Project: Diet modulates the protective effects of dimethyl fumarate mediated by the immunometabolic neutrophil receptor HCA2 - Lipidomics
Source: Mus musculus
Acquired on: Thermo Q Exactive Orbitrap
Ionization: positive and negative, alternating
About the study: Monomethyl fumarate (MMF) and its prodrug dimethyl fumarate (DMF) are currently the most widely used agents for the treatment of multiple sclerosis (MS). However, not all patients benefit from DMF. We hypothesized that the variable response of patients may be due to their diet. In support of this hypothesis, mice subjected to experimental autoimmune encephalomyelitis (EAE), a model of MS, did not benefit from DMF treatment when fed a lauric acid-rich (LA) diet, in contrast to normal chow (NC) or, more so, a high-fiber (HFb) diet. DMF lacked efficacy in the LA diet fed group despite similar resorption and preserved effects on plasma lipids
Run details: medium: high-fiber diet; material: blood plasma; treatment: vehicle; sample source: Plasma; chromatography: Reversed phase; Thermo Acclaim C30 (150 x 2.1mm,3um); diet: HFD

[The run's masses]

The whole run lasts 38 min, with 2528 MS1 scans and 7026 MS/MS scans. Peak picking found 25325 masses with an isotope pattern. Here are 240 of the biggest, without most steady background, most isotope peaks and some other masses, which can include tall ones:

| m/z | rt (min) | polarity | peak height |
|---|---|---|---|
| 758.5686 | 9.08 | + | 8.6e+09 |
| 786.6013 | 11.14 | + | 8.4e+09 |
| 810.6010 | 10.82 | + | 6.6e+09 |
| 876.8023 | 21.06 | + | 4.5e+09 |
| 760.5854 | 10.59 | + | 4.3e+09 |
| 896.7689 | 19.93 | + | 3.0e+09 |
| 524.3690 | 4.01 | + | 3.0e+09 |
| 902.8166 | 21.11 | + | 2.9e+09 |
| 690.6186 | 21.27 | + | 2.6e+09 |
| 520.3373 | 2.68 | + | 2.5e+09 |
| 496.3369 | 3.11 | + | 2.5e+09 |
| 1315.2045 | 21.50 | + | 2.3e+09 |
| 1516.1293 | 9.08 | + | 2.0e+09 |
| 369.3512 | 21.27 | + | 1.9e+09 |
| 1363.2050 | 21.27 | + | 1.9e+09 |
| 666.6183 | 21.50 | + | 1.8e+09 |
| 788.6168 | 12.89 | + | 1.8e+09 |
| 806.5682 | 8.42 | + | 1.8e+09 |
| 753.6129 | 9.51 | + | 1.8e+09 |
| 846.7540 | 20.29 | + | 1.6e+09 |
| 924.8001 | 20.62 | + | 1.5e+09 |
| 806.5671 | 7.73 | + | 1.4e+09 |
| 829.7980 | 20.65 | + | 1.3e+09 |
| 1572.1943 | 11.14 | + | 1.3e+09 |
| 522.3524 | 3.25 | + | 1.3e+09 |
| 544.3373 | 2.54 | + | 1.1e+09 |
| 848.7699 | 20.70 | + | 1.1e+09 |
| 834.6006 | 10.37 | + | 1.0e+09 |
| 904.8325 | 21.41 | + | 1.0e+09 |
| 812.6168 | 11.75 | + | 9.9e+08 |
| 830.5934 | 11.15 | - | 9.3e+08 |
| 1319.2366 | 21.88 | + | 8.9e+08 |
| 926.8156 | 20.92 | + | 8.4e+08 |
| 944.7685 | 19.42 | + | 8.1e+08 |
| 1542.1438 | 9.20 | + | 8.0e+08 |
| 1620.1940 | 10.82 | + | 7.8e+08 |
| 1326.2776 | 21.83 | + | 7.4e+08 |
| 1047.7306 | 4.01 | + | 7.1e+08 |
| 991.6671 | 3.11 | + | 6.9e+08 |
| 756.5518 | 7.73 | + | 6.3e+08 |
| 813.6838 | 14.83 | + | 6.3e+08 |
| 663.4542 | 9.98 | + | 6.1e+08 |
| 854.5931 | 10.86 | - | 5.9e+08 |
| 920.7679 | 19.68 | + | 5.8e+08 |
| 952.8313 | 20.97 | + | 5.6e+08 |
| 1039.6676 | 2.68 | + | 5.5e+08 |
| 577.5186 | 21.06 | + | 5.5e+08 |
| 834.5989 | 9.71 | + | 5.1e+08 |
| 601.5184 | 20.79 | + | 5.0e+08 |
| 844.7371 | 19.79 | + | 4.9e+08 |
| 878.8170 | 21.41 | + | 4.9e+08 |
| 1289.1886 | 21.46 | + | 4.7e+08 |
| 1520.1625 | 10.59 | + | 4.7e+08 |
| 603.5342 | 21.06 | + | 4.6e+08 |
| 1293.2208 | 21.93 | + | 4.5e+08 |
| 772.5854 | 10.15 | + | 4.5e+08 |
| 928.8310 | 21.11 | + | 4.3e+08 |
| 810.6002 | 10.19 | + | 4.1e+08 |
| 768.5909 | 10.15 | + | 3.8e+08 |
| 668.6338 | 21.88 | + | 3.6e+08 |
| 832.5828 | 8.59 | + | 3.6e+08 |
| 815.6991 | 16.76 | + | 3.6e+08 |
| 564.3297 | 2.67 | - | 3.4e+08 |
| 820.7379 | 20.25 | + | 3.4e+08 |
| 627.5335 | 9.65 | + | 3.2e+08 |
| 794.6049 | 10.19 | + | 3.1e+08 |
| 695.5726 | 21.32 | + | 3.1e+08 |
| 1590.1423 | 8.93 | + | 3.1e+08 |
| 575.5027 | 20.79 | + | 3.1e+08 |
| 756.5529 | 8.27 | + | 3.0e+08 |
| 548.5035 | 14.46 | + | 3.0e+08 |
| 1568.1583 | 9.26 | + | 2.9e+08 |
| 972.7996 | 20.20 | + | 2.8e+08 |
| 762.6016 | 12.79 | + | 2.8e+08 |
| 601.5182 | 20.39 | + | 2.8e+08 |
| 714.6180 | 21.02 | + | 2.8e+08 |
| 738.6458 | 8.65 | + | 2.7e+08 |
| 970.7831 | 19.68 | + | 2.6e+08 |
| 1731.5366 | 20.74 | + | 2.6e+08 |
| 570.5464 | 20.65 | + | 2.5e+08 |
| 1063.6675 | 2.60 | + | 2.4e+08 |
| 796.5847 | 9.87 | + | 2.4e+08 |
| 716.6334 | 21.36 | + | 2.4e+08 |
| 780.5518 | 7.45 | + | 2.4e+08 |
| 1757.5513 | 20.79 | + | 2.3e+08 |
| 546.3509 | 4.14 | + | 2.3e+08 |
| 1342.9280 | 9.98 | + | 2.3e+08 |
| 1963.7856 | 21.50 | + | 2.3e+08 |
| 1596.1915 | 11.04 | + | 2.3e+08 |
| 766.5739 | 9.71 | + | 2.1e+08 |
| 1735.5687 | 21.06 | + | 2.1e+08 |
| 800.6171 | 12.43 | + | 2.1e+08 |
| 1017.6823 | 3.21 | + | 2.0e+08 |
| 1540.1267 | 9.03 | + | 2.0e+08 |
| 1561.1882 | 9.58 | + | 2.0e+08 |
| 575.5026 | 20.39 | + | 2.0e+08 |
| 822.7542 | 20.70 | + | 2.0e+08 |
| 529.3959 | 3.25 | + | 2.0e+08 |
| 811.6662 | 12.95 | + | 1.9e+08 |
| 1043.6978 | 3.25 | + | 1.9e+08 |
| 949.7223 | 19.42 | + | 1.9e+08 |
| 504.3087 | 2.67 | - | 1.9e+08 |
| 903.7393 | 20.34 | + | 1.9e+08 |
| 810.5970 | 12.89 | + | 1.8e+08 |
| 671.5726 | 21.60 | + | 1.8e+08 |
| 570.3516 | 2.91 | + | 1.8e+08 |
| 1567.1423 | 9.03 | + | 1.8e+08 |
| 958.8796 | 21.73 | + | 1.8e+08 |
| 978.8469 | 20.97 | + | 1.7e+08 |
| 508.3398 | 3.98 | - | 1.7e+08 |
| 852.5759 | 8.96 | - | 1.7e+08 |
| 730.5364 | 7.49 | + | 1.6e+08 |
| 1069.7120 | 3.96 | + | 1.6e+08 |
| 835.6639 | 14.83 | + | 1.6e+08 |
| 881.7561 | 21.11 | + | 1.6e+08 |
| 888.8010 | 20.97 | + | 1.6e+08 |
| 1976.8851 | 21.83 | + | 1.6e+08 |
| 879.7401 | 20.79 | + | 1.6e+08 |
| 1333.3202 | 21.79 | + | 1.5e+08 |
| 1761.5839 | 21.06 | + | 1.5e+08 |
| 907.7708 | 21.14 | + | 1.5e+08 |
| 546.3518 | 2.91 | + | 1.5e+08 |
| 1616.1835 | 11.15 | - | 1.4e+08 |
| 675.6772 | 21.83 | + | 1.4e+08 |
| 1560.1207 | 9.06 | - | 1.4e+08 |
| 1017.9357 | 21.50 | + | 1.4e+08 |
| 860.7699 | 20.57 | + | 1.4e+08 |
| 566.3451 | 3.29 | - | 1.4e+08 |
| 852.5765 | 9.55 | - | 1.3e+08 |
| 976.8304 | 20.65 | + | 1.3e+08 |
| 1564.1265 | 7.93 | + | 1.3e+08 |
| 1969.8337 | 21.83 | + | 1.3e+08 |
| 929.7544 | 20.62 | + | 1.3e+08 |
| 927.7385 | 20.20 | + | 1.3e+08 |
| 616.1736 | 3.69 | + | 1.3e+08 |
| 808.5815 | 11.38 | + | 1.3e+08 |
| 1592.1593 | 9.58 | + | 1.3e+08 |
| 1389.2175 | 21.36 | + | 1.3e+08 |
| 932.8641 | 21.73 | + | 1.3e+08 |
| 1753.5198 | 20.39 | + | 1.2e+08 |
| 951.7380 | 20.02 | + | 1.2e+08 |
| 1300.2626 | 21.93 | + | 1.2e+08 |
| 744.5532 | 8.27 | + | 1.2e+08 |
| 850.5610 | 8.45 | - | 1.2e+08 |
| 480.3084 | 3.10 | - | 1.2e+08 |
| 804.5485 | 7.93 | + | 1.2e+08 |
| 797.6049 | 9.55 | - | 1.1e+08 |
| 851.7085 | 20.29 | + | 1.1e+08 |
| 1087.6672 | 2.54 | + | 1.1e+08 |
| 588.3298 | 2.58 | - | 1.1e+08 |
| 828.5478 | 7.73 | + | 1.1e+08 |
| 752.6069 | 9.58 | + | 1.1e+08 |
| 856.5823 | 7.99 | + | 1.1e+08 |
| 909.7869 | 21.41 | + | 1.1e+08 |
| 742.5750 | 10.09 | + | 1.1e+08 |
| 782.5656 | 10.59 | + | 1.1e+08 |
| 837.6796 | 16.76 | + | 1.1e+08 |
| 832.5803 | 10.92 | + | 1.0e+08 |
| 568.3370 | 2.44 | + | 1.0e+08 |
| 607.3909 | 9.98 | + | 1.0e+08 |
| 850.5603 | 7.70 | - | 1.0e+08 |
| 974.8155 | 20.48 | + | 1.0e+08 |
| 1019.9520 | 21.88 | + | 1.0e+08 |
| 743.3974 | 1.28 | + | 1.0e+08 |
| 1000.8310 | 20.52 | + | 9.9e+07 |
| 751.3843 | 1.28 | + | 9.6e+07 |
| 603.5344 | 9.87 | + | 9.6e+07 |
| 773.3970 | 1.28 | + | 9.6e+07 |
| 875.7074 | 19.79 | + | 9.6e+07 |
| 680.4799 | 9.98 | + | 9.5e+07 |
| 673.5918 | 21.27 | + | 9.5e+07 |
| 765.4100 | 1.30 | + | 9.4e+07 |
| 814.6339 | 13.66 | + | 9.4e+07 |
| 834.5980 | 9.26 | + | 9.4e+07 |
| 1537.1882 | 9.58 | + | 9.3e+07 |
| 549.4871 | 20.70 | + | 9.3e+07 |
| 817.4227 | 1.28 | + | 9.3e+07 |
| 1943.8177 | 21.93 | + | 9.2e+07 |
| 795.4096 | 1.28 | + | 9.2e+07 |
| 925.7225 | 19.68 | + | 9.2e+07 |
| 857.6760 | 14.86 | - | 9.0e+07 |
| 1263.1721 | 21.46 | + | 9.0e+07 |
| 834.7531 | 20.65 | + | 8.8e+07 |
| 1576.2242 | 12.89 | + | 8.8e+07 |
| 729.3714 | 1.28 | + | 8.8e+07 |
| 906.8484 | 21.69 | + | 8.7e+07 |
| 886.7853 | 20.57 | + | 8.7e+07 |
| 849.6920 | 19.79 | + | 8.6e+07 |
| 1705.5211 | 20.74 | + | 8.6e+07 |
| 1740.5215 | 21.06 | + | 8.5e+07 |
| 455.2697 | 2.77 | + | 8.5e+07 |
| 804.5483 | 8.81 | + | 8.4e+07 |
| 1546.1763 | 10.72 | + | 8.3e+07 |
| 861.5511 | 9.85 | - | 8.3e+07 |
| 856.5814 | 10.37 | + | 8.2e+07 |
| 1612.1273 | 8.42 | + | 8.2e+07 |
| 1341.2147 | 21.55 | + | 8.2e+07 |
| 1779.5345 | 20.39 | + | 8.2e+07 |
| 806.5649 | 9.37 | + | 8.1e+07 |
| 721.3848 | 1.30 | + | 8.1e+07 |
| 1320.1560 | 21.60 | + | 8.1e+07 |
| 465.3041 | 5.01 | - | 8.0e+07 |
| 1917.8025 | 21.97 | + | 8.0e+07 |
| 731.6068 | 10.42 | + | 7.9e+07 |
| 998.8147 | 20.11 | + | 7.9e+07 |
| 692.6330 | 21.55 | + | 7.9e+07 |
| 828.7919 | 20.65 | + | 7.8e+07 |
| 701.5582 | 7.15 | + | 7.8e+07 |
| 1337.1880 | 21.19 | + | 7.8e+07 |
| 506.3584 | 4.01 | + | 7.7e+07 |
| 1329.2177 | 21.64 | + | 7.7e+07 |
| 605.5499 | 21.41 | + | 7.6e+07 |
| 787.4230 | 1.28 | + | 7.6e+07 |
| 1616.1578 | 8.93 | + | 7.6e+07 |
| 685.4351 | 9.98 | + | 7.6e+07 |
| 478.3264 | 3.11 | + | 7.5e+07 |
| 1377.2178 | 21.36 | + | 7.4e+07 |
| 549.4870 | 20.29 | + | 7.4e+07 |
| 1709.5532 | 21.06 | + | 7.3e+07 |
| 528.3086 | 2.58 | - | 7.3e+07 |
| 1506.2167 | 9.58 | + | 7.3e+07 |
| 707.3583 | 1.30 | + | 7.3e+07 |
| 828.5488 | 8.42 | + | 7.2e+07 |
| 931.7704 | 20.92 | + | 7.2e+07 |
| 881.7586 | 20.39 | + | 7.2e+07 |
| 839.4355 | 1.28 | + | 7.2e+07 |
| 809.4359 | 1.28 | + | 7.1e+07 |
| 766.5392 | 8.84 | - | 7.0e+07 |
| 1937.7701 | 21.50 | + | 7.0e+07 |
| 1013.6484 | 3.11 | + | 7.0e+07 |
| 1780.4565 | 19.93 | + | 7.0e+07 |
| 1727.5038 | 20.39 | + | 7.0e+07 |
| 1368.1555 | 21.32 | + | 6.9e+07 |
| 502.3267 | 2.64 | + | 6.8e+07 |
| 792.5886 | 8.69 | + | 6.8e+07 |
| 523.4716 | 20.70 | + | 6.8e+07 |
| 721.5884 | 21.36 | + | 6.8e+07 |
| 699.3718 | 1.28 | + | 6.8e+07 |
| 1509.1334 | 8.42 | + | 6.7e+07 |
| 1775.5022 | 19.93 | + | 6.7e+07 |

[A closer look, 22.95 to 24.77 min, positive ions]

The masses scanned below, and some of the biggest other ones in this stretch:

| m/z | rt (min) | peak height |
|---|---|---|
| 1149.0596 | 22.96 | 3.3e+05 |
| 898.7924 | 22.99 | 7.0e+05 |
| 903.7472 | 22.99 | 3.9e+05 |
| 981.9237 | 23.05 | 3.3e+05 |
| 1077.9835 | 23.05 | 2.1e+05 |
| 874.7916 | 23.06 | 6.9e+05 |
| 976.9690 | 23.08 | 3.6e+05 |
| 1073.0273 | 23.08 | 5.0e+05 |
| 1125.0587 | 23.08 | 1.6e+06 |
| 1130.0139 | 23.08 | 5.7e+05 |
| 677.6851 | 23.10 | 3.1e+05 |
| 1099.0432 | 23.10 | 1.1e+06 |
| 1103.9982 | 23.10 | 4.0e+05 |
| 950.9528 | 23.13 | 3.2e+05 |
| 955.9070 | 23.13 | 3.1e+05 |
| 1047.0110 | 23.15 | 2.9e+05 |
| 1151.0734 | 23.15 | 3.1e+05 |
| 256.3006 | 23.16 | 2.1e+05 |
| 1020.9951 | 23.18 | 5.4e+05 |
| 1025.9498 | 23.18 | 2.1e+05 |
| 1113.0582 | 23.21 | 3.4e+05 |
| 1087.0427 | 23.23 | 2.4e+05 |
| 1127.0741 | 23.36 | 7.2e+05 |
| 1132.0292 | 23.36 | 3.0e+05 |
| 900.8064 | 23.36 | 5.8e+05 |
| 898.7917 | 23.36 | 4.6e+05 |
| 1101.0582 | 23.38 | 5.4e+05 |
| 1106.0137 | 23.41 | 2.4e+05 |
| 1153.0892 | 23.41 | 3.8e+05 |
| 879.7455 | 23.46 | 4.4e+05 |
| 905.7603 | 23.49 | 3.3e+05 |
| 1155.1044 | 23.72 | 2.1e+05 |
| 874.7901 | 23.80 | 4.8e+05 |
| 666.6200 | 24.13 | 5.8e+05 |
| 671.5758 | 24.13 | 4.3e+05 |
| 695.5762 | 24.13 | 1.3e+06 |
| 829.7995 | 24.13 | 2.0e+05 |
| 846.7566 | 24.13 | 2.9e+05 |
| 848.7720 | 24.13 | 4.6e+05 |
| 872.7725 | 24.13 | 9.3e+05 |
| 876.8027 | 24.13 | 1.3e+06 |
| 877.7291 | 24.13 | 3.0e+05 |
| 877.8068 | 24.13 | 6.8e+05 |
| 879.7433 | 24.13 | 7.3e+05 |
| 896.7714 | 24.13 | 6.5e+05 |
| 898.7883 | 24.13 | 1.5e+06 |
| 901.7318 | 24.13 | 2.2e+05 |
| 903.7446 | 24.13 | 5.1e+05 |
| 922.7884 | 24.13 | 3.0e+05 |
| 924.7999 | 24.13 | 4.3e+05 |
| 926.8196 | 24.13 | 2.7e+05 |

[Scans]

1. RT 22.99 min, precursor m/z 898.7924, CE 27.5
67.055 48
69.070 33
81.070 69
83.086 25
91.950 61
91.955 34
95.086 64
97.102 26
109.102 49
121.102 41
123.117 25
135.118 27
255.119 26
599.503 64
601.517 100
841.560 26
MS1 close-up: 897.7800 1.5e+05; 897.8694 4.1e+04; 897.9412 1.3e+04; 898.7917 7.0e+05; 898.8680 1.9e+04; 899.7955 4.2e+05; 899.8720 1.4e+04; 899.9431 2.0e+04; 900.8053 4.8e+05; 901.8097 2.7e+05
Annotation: C57H104NO6+; most likely C57H100O6 as [M+NH4]+. No structure assigned. Likely class: Glycerolipids.
Assigned peaks:
  m/z 67.055 C5H7+
  m/z 69.070 C5H9+
  m/z 81.070 C6H9+
  m/z 83.086 C6H11+
  m/z 95.086 C7H11+
  m/z 97.102 C7H13+
  m/z 109.102 C8H13+
  m/z 121.102 C9H13+
  m/z 123.117 C9H15+
  m/z 135.118 C10H15+
  m/z 255.119 C20H15+
  m/z 599.503 C39H67O4+
  m/z 601.517 C39H69O4+

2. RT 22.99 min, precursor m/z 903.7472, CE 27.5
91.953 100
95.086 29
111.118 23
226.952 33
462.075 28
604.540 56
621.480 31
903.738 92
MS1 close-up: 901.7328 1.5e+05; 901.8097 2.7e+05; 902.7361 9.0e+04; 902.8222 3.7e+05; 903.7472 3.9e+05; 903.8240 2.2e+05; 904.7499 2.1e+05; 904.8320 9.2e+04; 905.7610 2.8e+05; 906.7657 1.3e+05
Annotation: The ion is C57H100NaO6+. This ion alone may not settle the call.

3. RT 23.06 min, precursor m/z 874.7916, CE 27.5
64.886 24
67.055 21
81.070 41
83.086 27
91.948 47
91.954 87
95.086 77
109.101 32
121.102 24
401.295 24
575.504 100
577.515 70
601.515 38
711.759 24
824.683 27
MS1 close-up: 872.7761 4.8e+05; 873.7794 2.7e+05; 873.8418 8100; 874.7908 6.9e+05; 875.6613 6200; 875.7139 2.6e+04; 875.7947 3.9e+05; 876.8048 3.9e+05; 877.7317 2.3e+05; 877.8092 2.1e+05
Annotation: The ion is C55H104NO6+. Likely class: Glycerolipids.
Assigned peaks:
  m/z 67.055 C5H7+
  m/z 81.070 C6H9+
  m/z 83.086 C6H11+
  m/z 95.086 C7H11+
  m/z 109.101 C8H13+
  m/z 121.102 C9H13+
  m/z 575.504 C37H67O4+

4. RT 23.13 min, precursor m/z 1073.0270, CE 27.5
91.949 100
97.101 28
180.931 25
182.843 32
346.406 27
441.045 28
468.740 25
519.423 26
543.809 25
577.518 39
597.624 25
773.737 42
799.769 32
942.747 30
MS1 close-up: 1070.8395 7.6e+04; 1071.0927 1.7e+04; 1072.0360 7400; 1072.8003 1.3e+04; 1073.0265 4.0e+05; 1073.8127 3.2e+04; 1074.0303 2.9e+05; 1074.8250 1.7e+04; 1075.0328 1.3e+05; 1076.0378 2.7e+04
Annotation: The ion is C69H134NO6+. This scan alone may not settle the call. Much of the strong signal is not assigned to this ion.

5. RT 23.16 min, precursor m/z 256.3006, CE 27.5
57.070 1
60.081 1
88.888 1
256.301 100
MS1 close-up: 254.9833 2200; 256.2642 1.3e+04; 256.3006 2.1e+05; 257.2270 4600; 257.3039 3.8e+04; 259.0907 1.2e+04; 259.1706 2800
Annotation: The ion is C17H38N+.
Assigned peaks:
  m/z 57.070 C4H9+
  m/z 60.081 C3H10N+
  m/z 256.301 C17H38N+ (precursor)

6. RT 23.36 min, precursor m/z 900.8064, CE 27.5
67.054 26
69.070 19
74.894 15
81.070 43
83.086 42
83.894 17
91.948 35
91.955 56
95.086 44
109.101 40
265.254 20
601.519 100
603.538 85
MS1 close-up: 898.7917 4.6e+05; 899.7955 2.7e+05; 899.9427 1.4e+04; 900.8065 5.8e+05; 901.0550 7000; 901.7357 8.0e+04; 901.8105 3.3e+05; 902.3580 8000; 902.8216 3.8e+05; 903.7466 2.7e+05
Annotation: Lipid: TG 54:4 (C57H102O6, [M+NH4]+).
Assigned peaks:
  m/z 67.054 C5H7+
  m/z 69.070 C5H9+
  m/z 81.070 C6H9+
  m/z 83.086 C6H11+
  m/z 95.086 C7H11+
  m/z 109.101 C8H13+
  m/z 265.254 C18H33O+
  m/z 601.519 C39H69O4+
  m/z 603.538 C39H71O4+

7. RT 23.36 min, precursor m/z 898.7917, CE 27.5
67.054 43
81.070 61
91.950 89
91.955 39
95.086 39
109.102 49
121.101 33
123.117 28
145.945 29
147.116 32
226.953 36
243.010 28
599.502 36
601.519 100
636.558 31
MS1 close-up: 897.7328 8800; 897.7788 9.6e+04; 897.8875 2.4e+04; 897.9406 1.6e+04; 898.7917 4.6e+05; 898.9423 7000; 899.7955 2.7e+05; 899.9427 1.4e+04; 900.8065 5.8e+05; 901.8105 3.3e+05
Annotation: The ion is C57H104NO6+.
Assigned peaks:
  m/z 67.054 C5H7+
  m/z 81.070 C6H9+
  m/z 95.086 C7H11+
  m/z 109.102 C8H13+
  m/z 121.101 C9H13+
  m/z 123.117 C9H15+
  m/z 147.116 C11H15+
  m/z 599.502 C39H67O4+
  m/z 601.519 C39H69O4+
  m/z 636.558 C39H74NO5+

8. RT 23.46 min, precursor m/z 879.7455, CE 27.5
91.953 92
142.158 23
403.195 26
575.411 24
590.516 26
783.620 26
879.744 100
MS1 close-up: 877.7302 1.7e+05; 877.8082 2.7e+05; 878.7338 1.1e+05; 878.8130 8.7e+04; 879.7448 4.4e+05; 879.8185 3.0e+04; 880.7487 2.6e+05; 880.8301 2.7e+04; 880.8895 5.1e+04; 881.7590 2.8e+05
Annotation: The ion is C55H100NaO6+. This ion alone may not settle the call. Much of the strong signal is not assigned to this ion.

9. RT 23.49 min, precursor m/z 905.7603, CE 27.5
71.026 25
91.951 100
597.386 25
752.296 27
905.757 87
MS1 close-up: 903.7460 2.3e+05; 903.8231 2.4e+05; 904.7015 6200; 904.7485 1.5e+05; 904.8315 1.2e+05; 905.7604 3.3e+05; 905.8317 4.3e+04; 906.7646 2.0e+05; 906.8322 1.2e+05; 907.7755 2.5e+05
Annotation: Best ion formula, uncertain: C57H102NaO6+. This ion alone may not settle the call. Much of the strong signal is not assigned to this ion.

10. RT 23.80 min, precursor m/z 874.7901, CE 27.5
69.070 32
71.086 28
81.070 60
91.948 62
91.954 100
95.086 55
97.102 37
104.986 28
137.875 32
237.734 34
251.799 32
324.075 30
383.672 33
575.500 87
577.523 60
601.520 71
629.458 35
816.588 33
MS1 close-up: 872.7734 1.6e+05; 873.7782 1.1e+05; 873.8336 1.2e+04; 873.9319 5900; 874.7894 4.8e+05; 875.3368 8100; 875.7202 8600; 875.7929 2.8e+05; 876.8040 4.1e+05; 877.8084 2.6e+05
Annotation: Lipid: TG 52:3 (C55H100O6, [M+NH4]+).
Assigned peaks:
  m/z 69.070 C5H9+
  m/z 71.086 C5H11+
  m/z 81.070 C6H9+
  m/z 95.086 C7H11+
  m/z 97.102 C7H13+
  m/z 577.523 C37H69O4+
  m/z 601.520 C39H69O4+

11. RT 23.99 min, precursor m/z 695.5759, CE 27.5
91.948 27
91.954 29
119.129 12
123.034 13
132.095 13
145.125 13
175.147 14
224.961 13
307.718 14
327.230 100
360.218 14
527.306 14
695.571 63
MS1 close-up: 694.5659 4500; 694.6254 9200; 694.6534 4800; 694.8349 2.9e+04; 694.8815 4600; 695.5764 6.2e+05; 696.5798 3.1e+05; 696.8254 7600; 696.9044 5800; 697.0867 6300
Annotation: The ion is C47H76NaO2+. This ion alone may not settle the call.

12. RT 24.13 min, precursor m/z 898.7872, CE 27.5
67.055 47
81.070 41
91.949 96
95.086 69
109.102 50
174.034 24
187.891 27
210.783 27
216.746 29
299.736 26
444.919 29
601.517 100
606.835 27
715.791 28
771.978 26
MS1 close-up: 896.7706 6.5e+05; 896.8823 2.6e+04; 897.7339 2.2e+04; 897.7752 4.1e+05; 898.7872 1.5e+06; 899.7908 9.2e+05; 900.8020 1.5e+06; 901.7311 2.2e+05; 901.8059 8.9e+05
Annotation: Best ion formula, uncertain: C57H104NO6+. Likely class: Glycerolipids.
Assigned peaks:
  m/z 67.055 C5H7+
  m/z 81.070 C6H9+
  m/z 95.086 C7H11+
  m/z 109.102 C8H13+
  m/z 601.517 C39H69O4+

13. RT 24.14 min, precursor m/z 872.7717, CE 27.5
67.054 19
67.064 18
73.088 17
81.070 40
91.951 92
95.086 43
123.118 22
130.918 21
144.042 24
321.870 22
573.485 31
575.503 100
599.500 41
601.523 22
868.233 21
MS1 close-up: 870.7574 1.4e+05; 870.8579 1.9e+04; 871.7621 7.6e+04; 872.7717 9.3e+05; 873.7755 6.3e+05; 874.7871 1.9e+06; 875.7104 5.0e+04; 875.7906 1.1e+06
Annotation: Level 3: TG 52:4 | C55H98O6 | [M+NH4]+.
Assigned peaks:
  m/z 67.054 C5H7+
  m/z 81.070 C6H9+
  m/z 95.086 C7H11+
  m/z 123.118 C9H15+
  m/z 575.503 C37H67O4+
  m/z 601.523 C39H69O4+

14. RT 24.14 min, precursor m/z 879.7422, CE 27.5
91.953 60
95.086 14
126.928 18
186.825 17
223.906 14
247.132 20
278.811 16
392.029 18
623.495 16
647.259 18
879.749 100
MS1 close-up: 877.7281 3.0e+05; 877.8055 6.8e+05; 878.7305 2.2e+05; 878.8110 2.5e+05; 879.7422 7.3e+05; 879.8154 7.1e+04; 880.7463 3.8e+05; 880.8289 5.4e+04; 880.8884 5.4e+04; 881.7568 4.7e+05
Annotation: The ion is C55H100NaO6+. This ion alone may not settle the call.

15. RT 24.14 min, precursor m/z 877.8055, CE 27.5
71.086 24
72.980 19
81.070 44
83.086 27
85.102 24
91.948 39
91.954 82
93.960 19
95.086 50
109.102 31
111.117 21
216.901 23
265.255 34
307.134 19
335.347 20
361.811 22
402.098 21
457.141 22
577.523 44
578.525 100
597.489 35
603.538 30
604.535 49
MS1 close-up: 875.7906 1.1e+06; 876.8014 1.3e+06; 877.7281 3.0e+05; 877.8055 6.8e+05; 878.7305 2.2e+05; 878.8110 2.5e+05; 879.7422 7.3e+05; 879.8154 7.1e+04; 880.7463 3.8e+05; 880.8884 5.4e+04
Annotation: Best ion formula, uncertain: C55H106NO6+. The selected precursor is its M+1 isotope peak.

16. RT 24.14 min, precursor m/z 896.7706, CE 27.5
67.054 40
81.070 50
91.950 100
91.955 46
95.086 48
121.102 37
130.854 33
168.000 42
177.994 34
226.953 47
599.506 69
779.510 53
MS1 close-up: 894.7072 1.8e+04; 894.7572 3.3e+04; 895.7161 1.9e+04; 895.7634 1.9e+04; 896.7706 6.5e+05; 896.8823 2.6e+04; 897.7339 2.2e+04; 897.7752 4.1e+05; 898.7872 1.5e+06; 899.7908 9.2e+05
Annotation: Best ion formula, uncertain: C57H102NO6+. Much of the strong signal is not assigned to this ion.

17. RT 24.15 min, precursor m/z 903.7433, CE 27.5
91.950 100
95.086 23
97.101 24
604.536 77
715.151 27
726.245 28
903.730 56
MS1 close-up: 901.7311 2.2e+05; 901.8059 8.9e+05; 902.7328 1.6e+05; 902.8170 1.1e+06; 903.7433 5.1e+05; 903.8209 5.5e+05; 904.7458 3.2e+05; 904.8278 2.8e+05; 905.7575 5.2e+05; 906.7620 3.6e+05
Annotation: Best ion formula, uncertain: C57H100NaO6+. This ion alone may not settle the call. The spectrum may be mixed.

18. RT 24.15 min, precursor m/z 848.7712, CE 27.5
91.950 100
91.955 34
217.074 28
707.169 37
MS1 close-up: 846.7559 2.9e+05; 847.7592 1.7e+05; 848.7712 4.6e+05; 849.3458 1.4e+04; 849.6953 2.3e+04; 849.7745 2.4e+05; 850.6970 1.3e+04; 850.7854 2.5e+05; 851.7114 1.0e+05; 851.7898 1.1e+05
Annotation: The ion is C53H102NO6+. This scan alone may not settle the call. Much of the strong signal is not assigned to this ion.

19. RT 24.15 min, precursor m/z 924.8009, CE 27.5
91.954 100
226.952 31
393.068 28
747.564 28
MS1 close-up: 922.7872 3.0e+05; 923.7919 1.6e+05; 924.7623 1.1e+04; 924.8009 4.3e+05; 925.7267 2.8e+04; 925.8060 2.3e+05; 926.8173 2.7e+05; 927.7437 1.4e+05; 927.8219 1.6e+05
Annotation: Best ion formula, uncertain: C57H107NNaO6+. This ion alone may not settle the call. Much of the strong signal is not assigned to this ion.

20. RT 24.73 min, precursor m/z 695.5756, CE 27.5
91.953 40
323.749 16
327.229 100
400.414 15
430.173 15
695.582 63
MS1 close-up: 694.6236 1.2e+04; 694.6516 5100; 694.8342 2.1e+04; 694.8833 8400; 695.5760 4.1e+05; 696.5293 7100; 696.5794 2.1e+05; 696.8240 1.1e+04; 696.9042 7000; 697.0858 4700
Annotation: Likely the lipid CE 20:4 (C47H76O2, [M+Na]+). This scan alone may not settle the call.
Assigned peaks:
  m/z 327.229 C20H32NaO2+
  m/z 695.582 C47H76NaO2+ (precursor)

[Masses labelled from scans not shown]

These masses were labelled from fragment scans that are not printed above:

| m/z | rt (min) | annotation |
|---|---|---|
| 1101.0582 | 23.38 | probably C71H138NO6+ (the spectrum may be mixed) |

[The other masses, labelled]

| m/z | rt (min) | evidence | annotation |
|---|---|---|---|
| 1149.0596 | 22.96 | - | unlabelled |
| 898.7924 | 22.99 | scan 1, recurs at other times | probably C57H100O6 [M+NH4]+ (perhaps background, or a peak's tail) |
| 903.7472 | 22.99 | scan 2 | probably C57H100NaO6+ |
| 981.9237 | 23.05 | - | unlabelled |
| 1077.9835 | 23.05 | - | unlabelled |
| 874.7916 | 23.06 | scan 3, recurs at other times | C55H104NO6+ (perhaps background, or a peak's tail) |
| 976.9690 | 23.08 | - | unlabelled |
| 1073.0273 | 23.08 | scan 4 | probably C69H134NO6+ (the spectrum may be mixed) |
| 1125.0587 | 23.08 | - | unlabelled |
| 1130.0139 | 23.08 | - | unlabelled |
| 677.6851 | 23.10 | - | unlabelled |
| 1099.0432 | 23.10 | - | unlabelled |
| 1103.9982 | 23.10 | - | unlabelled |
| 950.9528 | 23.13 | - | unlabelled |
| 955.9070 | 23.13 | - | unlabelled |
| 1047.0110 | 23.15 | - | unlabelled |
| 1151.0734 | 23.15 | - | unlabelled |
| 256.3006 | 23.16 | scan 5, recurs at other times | C17H38N+ (perhaps background, or a peak's tail) |
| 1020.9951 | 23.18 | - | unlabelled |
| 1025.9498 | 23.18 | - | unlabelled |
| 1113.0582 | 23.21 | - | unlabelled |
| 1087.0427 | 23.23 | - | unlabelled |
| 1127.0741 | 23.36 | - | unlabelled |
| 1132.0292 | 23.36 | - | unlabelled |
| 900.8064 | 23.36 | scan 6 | TG 54:4, C57H102O6 [M+NH4]+ |
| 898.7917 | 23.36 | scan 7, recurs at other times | C57H104NO6+ (perhaps background, or a peak's tail) |
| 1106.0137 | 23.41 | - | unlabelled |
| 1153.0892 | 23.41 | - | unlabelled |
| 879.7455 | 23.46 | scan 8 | probably C55H100NaO6+ (the spectrum may be mixed) |
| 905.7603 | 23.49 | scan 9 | tentatively C57H102NaO6+ (the spectrum may be mixed) |
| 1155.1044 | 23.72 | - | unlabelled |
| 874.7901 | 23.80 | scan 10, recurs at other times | TG 52:3, C55H100O6 [M+NH4]+ (perhaps background, or a peak's tail) |
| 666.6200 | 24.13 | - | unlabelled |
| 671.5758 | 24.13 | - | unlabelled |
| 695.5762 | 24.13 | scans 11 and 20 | likely CE 20:4, C47H76O2 [M+Na]+ |
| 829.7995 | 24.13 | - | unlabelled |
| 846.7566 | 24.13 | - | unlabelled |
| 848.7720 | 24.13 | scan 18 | probably C53H102NO6+ (the spectrum may be mixed) |
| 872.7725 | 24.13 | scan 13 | TG 52:4, C55H98O6 [M+NH4]+ |
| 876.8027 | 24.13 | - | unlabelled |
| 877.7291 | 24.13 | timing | probably [M+Na]+ of the molecule that gives 872.7725 (TG 52:4) |
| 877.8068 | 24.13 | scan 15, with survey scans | probably an isotope peak of 876.8027 |
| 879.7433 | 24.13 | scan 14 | probably C55H100NaO6+ |
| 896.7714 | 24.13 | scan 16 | tentatively C57H102NO6+ (the spectrum may be mixed) |
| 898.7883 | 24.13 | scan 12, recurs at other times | tentatively C57H104NO6+ (perhaps background, or a peak's tail) |
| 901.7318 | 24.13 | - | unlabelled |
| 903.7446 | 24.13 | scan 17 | tentatively C57H100NaO6+ (the spectrum may be mixed) |
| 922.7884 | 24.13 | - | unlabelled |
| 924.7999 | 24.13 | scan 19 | tentatively C57H107NNaO6+ (the spectrum may be mixed) |
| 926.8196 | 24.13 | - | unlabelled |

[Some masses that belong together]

- At 24.13 min, 2 masses probably come from one molecule, TG 52:4 (C55H98O6): 872.7725 [M+NH4]+ and 877.7291 [M+Na]+.